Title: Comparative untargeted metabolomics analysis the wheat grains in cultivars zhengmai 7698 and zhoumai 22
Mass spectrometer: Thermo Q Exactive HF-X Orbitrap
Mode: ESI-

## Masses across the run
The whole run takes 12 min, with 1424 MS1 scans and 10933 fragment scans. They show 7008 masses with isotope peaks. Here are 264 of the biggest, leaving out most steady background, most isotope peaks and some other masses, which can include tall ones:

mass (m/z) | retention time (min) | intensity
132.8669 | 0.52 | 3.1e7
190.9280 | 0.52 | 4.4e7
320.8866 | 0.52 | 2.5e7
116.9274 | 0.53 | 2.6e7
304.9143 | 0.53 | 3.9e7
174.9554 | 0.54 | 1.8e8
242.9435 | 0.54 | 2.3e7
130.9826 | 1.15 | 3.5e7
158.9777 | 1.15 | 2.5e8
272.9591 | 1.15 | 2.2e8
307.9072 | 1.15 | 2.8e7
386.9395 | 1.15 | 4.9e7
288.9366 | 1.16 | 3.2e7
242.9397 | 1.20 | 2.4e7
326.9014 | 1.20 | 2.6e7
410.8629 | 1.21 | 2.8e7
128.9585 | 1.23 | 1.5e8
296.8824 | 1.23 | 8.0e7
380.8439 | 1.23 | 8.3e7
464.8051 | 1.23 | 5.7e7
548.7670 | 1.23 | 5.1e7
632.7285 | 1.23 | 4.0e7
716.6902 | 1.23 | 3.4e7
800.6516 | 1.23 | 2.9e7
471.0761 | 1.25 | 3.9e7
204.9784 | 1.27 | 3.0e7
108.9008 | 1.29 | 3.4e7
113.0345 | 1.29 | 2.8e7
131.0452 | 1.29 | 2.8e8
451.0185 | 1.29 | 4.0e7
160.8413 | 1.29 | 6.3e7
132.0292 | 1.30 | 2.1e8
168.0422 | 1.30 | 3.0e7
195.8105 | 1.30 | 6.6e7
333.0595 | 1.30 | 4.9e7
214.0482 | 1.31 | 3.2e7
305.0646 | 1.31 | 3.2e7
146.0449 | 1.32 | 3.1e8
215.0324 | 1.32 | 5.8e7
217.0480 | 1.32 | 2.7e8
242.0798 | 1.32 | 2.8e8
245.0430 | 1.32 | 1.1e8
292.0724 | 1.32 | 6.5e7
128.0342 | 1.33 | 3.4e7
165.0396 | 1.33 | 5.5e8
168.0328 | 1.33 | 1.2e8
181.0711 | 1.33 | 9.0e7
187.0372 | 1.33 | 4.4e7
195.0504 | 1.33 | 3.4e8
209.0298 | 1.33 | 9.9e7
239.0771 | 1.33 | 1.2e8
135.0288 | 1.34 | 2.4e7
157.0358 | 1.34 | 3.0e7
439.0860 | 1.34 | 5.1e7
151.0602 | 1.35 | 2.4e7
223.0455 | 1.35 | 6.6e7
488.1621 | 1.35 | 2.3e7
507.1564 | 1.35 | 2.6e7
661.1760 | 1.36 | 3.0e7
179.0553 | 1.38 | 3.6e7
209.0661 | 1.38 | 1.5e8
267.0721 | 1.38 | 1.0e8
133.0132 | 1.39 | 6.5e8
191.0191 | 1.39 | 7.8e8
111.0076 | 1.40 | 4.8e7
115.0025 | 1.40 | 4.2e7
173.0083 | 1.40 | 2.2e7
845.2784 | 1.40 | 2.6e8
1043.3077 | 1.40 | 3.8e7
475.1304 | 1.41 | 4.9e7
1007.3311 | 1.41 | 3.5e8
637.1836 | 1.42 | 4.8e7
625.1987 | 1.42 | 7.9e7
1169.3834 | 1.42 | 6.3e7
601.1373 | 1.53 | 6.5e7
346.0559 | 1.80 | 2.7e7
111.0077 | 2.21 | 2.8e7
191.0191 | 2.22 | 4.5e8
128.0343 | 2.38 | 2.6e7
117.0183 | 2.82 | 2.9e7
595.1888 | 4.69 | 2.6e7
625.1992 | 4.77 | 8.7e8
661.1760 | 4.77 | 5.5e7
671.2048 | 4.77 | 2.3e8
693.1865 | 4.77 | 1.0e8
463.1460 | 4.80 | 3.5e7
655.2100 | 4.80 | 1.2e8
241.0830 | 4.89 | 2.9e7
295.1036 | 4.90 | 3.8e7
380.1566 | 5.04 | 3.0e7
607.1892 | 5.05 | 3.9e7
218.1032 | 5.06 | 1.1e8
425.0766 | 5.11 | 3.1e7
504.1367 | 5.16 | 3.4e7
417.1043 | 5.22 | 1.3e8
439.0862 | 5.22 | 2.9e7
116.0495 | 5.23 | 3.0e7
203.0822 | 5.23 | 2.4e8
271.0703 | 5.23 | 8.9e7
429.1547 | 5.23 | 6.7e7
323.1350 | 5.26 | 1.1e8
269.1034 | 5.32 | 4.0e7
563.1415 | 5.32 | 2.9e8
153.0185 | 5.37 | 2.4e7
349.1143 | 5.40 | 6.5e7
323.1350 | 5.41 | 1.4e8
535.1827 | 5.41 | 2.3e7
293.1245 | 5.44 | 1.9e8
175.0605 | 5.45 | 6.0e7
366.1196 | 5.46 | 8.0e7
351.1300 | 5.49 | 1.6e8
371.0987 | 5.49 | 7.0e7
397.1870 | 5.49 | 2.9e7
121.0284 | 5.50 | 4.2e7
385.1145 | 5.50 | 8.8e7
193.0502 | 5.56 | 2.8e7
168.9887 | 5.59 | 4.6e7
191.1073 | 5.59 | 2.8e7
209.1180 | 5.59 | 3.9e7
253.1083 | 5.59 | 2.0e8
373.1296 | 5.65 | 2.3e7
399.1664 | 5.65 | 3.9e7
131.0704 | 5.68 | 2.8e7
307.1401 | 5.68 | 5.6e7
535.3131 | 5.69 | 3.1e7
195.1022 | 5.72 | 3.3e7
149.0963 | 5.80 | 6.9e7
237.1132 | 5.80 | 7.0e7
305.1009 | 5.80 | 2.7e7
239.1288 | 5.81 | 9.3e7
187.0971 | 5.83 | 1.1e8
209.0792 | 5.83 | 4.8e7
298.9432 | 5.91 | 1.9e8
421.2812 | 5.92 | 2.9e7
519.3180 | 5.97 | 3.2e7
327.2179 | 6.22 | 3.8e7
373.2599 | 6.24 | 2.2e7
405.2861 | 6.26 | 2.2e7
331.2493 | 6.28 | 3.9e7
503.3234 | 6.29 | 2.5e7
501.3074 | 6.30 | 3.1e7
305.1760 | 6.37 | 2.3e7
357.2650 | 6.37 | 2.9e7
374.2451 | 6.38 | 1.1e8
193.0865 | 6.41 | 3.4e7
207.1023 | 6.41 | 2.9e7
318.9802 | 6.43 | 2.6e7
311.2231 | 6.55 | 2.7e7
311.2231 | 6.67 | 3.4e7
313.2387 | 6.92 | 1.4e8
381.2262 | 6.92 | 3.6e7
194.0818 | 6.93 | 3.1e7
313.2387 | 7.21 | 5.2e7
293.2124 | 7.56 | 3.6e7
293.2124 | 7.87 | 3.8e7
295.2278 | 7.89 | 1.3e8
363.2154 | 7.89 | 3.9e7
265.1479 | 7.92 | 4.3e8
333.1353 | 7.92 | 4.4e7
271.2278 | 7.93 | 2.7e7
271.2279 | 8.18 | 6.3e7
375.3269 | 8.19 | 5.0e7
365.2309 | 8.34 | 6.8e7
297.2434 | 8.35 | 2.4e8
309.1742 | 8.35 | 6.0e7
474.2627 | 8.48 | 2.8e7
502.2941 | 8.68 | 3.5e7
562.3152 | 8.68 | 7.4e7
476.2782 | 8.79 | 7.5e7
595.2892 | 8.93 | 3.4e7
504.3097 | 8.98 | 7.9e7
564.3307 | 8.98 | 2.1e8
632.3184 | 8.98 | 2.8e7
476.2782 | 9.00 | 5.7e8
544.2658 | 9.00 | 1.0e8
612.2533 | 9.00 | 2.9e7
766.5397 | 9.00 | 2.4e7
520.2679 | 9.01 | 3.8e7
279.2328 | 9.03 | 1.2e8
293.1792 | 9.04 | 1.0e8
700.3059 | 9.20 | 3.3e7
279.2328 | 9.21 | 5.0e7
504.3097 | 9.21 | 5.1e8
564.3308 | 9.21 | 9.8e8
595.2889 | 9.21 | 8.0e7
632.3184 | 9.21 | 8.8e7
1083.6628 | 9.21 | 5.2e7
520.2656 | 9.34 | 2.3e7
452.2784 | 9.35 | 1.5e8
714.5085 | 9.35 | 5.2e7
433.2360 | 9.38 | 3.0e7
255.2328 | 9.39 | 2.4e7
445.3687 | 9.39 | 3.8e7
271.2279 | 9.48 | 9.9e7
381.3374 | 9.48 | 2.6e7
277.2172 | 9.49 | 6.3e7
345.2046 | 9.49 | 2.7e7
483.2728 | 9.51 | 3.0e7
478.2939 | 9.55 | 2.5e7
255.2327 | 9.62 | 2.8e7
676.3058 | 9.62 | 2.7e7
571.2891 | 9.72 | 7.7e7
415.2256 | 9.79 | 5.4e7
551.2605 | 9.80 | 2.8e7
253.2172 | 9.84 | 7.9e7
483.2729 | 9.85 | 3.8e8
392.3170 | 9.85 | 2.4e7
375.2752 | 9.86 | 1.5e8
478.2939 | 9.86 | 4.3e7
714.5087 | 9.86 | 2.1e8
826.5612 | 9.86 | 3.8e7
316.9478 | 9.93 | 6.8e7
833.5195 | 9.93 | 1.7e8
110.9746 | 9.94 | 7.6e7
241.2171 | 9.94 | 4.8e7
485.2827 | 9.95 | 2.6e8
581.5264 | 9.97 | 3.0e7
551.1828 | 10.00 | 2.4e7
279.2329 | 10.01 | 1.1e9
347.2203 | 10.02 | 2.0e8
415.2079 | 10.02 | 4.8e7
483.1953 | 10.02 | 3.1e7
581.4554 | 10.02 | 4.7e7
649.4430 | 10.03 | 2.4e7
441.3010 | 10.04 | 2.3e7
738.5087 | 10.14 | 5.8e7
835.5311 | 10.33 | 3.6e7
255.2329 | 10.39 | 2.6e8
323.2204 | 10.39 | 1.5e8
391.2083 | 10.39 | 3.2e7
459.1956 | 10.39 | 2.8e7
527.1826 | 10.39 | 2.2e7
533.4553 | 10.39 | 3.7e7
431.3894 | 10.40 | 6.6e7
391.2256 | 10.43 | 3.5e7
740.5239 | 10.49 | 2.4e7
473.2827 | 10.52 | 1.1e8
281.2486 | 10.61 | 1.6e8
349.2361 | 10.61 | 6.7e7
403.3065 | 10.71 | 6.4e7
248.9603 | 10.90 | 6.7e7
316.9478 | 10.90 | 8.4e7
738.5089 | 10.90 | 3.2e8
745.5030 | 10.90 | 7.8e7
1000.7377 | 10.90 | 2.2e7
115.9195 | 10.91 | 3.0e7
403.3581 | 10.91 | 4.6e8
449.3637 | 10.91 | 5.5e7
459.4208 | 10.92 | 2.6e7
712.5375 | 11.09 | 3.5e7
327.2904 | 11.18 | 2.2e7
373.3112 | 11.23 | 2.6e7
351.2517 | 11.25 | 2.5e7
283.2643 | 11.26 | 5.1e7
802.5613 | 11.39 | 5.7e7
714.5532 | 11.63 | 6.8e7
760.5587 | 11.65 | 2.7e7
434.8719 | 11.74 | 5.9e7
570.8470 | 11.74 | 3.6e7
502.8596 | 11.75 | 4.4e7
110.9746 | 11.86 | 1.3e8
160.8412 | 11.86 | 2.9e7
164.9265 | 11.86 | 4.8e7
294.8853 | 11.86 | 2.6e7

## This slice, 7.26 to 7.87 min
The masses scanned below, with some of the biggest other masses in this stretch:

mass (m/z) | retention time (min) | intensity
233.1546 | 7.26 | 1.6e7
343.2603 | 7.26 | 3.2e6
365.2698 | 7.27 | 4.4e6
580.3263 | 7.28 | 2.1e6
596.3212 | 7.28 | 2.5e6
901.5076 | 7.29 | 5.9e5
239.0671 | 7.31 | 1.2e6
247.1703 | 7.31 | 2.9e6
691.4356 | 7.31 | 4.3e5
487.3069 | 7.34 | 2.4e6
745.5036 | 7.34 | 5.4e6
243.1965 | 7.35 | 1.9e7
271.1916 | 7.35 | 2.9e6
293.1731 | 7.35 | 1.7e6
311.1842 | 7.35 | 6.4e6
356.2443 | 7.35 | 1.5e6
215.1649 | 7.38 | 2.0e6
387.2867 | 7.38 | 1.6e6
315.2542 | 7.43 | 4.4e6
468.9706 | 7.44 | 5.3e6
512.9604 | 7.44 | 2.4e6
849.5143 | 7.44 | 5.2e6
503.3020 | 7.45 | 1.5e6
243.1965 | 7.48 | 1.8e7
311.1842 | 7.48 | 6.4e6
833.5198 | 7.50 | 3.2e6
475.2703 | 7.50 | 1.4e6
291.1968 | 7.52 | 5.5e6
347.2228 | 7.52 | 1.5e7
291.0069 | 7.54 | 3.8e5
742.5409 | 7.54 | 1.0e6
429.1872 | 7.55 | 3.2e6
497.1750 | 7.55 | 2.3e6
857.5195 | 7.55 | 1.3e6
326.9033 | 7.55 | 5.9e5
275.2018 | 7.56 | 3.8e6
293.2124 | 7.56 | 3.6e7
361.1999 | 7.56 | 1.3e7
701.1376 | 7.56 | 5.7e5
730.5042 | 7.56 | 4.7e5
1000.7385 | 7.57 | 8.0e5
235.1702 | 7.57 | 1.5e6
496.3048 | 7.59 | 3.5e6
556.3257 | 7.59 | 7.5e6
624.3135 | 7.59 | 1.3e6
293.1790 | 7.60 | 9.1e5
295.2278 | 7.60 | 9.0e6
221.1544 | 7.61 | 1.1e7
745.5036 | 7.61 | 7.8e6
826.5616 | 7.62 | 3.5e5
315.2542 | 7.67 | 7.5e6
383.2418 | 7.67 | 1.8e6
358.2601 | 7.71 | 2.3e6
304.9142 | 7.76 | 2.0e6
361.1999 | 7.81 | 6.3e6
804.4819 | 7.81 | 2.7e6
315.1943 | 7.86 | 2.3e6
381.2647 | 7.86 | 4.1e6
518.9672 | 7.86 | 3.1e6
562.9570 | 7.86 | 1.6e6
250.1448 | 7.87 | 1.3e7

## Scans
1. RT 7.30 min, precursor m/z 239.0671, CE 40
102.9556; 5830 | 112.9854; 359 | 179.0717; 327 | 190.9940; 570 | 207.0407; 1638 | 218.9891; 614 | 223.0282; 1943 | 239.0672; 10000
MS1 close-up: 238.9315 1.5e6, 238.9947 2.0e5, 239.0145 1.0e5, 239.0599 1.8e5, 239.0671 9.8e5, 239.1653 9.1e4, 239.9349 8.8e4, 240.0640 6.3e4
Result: Ion formula probably C10H11N2O5-. The spectrum may be mixed.

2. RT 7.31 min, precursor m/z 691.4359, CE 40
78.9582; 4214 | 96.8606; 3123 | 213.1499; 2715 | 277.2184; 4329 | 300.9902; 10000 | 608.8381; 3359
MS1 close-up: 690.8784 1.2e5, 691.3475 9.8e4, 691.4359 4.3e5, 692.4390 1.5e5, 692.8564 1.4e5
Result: Ion formula probably C39H64O8P-. This scan alone may not settle the call.

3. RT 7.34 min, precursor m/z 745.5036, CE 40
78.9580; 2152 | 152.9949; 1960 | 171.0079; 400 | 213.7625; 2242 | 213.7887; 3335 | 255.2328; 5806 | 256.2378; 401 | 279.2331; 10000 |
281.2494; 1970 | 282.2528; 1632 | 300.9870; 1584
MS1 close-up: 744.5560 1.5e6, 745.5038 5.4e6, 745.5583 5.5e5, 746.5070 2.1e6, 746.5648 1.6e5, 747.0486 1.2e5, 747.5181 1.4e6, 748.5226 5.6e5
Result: Level 3: PG 16:0_18:2 | C40H75O10P | [M-H]-.
Peaks:
  78.9580 = O3P-
  152.9949 = C3H6O5P-

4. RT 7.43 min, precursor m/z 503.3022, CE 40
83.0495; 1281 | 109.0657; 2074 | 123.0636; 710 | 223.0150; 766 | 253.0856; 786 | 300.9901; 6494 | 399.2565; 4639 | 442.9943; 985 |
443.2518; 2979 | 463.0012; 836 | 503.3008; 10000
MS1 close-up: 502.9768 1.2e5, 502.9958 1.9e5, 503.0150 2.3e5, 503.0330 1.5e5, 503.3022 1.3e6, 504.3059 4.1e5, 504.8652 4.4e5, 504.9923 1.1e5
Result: Unknown.

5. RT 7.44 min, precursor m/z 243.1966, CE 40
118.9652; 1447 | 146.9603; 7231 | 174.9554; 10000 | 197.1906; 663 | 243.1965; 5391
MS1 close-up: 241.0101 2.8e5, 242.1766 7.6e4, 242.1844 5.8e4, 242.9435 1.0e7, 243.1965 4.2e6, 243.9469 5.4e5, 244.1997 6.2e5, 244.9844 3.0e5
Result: Reads as inorganic or metal-containing ion. The spectrum may be mixed.

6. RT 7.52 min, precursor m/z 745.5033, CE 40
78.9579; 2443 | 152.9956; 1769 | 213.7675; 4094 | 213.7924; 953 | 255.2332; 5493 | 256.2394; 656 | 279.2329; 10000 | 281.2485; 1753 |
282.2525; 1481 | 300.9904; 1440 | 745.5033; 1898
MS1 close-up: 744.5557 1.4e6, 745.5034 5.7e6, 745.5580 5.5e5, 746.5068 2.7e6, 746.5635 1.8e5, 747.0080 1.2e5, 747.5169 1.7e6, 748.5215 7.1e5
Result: phosphatidylglycerol (or its isomer BMP); PG 16:0_18:2; C40H75O10P; [M-H]-. Double-bond positions are not determined.
Peaks:
  78.9579 = O3P-
  152.9956 = C3H6O5P-
  745.5033 = C40H74O10P- (precursor)

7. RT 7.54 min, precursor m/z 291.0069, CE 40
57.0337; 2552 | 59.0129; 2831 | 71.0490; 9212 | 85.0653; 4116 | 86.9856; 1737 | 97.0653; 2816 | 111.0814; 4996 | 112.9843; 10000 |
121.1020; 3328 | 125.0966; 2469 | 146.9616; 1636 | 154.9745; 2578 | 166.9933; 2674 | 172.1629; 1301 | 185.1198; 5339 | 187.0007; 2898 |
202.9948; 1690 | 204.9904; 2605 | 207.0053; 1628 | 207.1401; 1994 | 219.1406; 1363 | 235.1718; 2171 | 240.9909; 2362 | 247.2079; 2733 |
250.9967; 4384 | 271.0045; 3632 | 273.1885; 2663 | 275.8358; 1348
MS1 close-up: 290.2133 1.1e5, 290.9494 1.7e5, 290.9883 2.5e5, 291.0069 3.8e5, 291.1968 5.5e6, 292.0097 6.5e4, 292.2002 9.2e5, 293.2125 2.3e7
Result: No annotation. The spectrum may be mixed.

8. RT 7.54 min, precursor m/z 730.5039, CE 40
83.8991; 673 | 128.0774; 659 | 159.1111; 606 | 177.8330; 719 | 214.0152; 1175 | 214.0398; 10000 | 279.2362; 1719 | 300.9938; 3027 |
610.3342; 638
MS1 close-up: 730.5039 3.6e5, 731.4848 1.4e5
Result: Ion formula probably C39H73NO9P-. This scan alone may not settle the call.

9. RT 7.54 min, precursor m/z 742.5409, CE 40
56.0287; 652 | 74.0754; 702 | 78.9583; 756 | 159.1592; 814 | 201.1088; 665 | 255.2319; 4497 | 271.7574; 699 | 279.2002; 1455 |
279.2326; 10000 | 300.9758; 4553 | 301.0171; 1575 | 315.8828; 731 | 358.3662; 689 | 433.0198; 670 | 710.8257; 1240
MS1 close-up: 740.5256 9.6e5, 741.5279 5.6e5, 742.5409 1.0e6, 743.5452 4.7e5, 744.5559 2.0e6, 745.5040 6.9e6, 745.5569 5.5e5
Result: Tentatively the lipid PE 36:2 (C41H78NO8P, [M-H]-).
Peaks:
  78.9583 = O3P-
  255.2319 = C16H31O2-
  358.3662 = C22H48NO2-

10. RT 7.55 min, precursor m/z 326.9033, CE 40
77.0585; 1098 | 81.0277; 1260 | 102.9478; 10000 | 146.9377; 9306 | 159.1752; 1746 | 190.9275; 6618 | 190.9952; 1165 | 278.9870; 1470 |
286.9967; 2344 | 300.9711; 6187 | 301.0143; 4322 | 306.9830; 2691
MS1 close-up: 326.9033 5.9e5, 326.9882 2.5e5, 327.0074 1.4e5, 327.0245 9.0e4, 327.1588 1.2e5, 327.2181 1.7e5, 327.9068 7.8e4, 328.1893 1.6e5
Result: Reads as inorganic or metal-containing ion. The spectrum may be mixed.

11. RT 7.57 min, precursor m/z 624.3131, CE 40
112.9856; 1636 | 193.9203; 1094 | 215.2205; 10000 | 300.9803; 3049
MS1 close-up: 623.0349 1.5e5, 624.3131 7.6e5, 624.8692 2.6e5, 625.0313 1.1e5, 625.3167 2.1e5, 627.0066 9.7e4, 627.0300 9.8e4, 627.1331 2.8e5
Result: Ion formula probably C26H52NNaO12P-. Another ion of the same compound would help confirm this. Some main peaks are unassigned, so the spectrum may be mixed.

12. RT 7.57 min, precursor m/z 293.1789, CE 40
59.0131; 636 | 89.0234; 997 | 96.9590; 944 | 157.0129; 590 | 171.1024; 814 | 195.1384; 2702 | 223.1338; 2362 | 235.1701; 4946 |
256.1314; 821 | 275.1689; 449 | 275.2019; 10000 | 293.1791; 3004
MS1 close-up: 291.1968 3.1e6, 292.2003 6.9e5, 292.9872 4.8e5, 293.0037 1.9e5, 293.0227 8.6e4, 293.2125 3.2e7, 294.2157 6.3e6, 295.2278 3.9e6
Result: Ion formula probably C14H29O4S-. This spectrum alone may not be enough to confirm it. The spectrum may be mixed.

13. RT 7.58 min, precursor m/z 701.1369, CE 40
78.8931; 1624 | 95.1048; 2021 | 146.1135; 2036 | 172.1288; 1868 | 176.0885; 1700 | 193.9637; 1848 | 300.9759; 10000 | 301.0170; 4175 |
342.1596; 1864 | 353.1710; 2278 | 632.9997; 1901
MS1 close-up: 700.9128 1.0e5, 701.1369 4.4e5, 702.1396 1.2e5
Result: Formula candidates: C40H24F3N2O5S- 0.13.

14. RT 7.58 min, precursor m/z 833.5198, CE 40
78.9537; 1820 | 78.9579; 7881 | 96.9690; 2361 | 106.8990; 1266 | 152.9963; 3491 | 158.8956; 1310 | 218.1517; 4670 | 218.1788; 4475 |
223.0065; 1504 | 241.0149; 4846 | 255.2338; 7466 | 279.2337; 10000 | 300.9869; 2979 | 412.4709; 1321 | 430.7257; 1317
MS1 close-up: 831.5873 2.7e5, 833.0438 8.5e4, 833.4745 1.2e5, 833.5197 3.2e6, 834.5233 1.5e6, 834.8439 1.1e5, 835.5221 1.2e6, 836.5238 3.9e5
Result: Ion formula C43H78O13P-; adduct and structure open.

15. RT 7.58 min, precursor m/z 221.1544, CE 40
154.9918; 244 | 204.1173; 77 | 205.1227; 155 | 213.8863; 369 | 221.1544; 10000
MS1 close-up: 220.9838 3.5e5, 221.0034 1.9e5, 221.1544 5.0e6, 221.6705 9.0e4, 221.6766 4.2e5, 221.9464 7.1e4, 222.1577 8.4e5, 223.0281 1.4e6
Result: Ion C14H21O2-, likely [M-H]- of C14H22O2; structure open.

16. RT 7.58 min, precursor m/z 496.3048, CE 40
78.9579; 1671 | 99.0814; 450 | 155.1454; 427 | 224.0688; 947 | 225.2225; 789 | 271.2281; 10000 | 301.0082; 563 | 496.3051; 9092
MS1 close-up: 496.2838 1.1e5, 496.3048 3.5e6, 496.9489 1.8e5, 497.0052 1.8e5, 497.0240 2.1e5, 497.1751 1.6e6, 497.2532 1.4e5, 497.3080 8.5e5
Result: Formula candidates: C23H47NO8P- 0.90. Assuming C23H47NO8P-: assigned product ions: 224.0688 C7H15NO5P-, 99.0814 C6H11O-, 78.9579 O3P-.

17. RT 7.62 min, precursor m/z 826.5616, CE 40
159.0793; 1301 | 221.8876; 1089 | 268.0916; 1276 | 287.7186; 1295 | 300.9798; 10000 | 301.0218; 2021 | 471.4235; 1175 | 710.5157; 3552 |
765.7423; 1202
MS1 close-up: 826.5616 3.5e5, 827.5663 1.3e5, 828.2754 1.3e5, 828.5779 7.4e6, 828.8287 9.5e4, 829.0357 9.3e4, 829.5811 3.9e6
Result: Ion formula probably C45H81NO10P-.

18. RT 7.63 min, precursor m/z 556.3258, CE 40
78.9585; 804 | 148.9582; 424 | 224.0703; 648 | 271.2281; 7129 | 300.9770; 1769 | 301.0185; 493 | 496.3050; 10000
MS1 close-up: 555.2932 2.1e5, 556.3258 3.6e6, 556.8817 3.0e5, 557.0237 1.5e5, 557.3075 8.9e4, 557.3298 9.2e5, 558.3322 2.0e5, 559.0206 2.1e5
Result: Ion formula C25H51NO10P-; adduct and structure open.

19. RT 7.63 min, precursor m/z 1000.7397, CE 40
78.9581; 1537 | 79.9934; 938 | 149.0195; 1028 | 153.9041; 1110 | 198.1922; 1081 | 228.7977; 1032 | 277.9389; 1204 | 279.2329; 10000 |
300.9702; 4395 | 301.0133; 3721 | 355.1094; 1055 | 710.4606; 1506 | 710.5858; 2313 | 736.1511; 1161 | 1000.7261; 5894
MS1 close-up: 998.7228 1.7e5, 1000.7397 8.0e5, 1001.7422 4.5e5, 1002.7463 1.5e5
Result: Ion formula probably C59H103NO9P-.

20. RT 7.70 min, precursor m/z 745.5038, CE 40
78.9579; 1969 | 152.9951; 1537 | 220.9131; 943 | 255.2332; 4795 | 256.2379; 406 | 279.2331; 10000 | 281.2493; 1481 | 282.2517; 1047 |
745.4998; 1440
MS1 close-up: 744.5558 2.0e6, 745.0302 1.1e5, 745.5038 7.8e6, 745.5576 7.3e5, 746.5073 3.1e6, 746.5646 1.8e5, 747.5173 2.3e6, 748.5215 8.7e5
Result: phosphatidylglycerol (or its isomer BMP); PG 16:0_18:2; C40H75O10P; [M-H]-.
Peaks:
  78.9579 = O3P-
  152.9951 = C3H6O5P-
  745.4998 = C40H74O10P- (precursor)

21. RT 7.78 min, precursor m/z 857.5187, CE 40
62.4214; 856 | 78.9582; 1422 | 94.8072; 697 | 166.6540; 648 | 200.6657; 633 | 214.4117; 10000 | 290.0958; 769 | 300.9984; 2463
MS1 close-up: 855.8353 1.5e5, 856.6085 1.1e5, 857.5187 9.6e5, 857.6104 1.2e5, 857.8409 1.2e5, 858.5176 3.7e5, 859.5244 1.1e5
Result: Ion formula probably C45H78O13P-. Some main peaks are unassigned, so the spectrum may be mixed.

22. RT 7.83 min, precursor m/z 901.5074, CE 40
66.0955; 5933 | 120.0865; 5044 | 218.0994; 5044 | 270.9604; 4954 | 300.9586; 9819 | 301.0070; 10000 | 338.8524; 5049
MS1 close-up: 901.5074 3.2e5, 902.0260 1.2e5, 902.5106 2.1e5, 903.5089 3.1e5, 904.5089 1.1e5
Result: Ion formula probably C44H79NaO15P-. Another ion of the same compound would help confirm this.
Peaks:
  270.9604 = C7H5NaO8P-
  301.0070 = C9H11NaO8P-

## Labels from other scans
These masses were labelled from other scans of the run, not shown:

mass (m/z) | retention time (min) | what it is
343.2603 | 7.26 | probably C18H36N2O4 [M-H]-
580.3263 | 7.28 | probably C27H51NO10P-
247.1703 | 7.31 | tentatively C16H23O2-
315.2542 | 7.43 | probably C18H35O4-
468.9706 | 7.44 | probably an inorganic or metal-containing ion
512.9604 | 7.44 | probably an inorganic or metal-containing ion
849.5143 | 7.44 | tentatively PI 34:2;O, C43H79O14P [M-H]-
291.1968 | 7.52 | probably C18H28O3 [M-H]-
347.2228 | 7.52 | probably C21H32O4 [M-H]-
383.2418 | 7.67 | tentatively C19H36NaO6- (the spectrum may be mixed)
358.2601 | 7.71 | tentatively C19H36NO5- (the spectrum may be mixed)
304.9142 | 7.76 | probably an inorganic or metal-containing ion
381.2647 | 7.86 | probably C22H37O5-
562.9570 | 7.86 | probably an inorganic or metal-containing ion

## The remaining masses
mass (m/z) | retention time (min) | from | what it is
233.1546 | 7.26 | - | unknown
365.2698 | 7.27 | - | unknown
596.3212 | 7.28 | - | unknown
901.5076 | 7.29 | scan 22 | tentatively C44H79NaO15P-
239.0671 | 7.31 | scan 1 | tentatively C10H11N2O5- (the spectrum may be mixed)
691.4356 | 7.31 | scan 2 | tentatively C39H64O8P-
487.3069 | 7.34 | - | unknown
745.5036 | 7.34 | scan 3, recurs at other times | PG 16:0_18:2 or its isomer BMP, C40H75O10P [M-H]- (perhaps background, or a peak's tail)
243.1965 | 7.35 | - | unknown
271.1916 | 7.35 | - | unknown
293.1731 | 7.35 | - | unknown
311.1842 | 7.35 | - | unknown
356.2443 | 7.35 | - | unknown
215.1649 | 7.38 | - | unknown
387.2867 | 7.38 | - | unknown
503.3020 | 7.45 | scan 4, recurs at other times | unknown (perhaps background, or a peak's tail)
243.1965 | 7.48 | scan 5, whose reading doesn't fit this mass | unknown
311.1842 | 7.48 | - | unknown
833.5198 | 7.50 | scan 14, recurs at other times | probably C43H78O13P- (perhaps background, or a peak's tail)
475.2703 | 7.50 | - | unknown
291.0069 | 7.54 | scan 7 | unknown
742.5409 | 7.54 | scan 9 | tentatively PE 36:2, C41H78NO8P [M-H]-
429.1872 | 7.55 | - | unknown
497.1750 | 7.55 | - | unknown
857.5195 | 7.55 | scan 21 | tentatively C45H78O13P- (the spectrum may be mixed)
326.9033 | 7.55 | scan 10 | probably an inorganic or metal-containing ion
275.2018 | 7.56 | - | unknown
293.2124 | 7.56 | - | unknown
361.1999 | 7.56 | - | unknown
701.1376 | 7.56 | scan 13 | unknown
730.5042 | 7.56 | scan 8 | tentatively C39H73NO9P-
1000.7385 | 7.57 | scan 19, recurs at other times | tentatively C59H103NO9P- (perhaps background, or a peak's tail)
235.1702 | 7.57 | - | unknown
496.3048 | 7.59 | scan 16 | unknown
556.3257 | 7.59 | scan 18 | probably C25H51NO10P-
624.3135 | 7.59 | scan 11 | tentatively C26H52NNaO12P- (the spectrum may be mixed)
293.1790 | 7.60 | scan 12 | tentatively C14H29O4S- (the spectrum may be mixed)
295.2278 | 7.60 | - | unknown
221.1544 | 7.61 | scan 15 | probably C14H22O2 [M-H]-
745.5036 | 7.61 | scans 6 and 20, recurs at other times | PG 16:0_18:2 or its isomer BMP, C40H75O10P [M-H]- (perhaps background, or a peak's tail)
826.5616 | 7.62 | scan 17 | tentatively C45H81NO10P-
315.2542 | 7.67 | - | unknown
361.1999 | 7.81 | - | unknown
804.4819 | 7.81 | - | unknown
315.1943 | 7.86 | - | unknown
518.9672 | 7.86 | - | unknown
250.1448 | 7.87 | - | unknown